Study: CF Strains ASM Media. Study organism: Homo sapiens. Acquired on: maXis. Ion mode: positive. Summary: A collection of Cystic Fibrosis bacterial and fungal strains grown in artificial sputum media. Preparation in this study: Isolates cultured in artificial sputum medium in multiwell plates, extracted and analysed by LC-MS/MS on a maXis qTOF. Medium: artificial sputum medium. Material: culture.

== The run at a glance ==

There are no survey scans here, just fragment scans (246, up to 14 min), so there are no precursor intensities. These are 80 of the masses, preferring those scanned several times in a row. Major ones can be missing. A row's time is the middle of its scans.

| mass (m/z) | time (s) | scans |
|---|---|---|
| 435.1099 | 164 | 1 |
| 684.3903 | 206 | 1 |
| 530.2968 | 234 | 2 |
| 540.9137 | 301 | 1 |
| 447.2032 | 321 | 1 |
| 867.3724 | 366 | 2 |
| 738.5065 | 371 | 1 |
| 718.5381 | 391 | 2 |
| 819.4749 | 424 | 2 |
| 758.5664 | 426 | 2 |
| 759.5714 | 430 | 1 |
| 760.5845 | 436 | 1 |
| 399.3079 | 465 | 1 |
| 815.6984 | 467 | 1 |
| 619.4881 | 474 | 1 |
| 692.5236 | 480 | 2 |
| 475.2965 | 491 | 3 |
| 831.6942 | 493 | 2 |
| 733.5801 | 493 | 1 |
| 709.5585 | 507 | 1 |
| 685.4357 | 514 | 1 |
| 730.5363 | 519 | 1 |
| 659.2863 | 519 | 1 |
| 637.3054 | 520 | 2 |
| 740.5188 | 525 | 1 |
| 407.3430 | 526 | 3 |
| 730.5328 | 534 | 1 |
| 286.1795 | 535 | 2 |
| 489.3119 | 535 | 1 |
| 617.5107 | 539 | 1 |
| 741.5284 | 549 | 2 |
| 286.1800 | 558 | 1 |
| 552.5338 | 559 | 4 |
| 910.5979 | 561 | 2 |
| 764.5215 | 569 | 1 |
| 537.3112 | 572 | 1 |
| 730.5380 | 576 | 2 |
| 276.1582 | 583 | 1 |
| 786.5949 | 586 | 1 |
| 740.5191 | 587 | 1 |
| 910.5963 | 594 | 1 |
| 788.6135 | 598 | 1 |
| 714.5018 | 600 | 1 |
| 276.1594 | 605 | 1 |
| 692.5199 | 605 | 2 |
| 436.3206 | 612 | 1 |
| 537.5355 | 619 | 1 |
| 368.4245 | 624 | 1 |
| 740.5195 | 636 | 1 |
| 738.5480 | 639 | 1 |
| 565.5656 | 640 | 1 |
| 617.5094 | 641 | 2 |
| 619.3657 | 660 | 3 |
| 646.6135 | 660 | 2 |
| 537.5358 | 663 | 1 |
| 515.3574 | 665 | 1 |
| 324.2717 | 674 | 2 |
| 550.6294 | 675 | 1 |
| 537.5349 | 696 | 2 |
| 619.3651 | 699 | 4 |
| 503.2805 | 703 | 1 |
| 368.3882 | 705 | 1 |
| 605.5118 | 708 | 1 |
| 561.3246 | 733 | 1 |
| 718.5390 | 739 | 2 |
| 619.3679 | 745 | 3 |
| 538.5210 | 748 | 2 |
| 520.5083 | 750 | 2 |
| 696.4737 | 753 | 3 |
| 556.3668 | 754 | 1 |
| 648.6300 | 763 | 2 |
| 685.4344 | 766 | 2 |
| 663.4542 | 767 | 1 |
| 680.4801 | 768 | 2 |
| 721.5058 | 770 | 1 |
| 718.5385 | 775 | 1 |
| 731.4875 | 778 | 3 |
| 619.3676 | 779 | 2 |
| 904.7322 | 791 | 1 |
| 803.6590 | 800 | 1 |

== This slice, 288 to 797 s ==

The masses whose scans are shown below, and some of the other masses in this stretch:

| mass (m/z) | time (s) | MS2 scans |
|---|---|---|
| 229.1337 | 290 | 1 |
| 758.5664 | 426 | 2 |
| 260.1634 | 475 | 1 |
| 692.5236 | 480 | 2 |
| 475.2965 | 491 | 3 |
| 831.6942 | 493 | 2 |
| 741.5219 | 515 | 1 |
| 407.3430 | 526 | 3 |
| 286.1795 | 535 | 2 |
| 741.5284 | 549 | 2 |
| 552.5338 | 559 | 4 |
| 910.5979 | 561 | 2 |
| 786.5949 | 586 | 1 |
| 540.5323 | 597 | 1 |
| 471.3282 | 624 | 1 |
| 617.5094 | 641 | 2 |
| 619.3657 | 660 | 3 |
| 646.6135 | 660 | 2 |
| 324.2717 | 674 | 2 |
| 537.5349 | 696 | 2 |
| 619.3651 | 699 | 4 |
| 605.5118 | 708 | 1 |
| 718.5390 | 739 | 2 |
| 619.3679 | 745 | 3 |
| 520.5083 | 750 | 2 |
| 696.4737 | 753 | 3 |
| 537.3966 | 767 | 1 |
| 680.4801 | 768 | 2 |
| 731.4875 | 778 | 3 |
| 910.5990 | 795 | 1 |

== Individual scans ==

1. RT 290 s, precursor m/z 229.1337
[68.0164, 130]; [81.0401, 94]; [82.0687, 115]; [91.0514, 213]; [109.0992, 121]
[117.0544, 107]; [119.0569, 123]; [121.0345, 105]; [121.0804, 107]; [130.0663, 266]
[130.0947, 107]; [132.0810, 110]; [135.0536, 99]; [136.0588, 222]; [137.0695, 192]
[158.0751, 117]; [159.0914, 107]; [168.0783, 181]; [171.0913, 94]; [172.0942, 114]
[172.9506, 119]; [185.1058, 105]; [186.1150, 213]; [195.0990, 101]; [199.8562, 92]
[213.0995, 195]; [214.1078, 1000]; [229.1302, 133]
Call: Likely formula C14H16N2O ([M+H]+, ion C14H17N2O+). Some main peaks are unassigned, so the spectrum may be mixed.

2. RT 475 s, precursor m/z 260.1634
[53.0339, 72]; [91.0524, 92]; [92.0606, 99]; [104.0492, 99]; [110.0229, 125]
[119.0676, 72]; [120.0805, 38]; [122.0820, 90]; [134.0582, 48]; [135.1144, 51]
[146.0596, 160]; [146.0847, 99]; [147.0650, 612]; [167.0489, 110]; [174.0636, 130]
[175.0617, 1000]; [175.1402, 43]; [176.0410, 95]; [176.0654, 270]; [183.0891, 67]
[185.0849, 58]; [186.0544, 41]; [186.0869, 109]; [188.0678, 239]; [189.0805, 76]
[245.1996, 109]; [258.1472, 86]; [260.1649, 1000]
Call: Likely 2-heptyl-3-hydroxy-4(1H)-Quinolone, CCCCCCCc1nc2ccccc2c(O)c1O or a close isomer (C16H21NO2, [M+H]+).

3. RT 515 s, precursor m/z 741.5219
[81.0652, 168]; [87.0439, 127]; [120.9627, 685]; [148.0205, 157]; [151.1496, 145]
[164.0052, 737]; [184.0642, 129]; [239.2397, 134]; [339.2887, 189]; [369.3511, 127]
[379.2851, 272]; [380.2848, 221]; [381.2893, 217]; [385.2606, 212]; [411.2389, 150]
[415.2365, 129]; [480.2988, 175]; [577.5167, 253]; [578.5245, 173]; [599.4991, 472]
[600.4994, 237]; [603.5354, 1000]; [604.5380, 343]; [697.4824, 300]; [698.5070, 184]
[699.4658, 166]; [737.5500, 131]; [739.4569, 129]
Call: Mass differences fit C2H8NO4P to 600.4994. By mass alone: 151.1496 C11H19+, 87.0439 C4H7O2+.

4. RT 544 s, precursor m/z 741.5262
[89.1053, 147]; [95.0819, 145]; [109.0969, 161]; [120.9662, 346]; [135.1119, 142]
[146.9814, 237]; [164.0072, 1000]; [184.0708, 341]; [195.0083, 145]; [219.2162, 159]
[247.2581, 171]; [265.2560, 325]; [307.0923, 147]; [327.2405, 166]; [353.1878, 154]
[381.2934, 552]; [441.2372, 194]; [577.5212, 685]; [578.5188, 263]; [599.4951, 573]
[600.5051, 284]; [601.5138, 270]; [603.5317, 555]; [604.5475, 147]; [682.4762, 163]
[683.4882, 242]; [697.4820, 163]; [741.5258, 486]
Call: Mass differences fit C2H8NO4P to 600.5051. By mass alone: 135.1119 C5H15N2O2+.

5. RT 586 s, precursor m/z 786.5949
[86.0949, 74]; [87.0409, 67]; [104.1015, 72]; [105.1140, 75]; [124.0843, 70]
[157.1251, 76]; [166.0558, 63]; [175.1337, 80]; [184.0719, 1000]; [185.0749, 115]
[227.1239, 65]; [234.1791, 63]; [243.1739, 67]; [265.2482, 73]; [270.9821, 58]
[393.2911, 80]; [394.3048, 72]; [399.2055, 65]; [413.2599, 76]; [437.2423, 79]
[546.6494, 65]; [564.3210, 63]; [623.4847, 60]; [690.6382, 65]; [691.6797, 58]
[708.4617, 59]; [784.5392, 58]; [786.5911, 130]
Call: Tentatively the lipid PC 36:2 (C44H85NO8P, [M]+). Confidence 0.55.
Peak assignments: 690.6382 C44H84NO4+ | 399.2055 C24H32O3P+ | 394.3048 C20H45NO4P+ | 243.1739 C17H23O+ | 184.0719 C5H15NO4P+ | 175.1337 C9H19O3+

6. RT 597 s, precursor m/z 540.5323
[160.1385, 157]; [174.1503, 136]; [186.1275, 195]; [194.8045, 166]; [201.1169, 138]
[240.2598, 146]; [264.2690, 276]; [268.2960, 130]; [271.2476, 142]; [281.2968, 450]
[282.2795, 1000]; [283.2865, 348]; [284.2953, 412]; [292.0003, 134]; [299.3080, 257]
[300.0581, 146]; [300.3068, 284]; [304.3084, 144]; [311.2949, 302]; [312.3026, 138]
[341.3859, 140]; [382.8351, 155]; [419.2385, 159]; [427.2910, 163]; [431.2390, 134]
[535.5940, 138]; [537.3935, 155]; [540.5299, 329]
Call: Best ion formula, uncertain: C34H70NO3+. This scan alone may not settle the call. Some main peaks are unassigned, so the spectrum may be mixed.

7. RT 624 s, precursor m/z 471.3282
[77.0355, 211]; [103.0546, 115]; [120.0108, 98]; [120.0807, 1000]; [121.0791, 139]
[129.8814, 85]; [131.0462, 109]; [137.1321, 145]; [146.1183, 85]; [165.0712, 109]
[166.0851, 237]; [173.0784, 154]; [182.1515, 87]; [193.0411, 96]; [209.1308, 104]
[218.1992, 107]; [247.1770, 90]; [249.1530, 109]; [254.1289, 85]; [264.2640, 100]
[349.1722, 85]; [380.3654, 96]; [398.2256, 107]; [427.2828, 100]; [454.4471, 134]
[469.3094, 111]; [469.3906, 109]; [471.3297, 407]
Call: By mass alone: 120.0807 C8H10N+, 103.0546 C8H7+. Commonly read as 120.0807 (phenylalanine immonium), though other structures fit.

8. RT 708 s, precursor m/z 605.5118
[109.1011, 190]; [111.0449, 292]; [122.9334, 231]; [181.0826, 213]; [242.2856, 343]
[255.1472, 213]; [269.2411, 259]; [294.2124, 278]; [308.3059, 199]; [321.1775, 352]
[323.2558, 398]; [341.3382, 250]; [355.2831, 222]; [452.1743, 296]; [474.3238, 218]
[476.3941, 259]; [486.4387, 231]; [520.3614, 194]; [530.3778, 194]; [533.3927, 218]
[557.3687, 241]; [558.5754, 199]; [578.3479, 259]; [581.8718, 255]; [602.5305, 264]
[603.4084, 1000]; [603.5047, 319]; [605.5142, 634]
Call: By mass alone: 111.0449 C6H7O2+, 109.1011 C8H13+.

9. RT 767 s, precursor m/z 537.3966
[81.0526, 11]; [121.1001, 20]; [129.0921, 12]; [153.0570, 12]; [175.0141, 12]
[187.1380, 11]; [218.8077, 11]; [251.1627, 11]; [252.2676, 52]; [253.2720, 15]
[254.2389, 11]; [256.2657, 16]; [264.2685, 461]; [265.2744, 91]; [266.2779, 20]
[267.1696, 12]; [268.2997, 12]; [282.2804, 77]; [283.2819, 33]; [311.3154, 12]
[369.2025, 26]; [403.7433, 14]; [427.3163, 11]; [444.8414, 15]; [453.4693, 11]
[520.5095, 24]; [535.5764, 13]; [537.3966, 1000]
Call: Best ion formula, uncertain: C28H57O9+. This spectrum alone may not be enough to confirm it.

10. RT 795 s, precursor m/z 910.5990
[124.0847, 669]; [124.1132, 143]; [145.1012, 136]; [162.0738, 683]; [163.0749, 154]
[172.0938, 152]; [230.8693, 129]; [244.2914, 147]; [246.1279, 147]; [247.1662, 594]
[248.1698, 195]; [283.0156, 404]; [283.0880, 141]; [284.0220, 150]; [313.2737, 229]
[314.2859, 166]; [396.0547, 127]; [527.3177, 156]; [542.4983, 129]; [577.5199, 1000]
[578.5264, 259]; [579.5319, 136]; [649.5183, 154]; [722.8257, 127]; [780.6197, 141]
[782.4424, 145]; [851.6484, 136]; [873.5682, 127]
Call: By mass alone: 145.1012 C11H13+, 124.1132 C8H14N+.

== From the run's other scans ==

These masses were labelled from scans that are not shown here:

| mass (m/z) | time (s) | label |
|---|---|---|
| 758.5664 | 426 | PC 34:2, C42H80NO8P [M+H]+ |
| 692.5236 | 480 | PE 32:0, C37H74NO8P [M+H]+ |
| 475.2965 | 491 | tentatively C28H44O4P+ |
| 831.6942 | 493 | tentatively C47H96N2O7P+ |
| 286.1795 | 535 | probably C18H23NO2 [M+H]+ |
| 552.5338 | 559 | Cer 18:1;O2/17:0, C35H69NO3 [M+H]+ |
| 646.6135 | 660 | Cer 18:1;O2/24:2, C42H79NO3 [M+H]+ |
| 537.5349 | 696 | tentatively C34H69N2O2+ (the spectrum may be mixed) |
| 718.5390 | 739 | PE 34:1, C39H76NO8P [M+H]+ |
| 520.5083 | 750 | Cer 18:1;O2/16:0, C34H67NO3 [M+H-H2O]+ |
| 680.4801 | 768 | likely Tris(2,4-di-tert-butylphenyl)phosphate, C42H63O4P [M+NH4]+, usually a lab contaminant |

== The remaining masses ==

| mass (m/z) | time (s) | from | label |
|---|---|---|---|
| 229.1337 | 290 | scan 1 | probably C14H16N2O [M+H]+ (the spectrum may be mixed) |
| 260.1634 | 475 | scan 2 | likely 2-heptyl-3-hydroxy-4(1H)-Quinolone or an isomer, C16H21NO2 [M+H]+ |
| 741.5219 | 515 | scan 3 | no label |
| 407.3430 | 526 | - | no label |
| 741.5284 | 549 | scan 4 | no label |
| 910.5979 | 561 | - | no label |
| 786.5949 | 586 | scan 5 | tentatively PC 36:2, C44H85NO8P [M]+ |
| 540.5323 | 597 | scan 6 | tentatively C34H70NO3+ (the spectrum may be mixed) |
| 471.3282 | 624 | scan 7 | no label |
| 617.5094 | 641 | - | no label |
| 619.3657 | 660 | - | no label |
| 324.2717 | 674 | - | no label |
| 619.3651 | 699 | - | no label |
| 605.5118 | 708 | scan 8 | no label |
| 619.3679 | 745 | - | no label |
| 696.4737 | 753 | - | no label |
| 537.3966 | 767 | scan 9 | tentatively C28H57O9+ |
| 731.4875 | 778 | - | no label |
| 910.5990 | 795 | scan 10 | no label |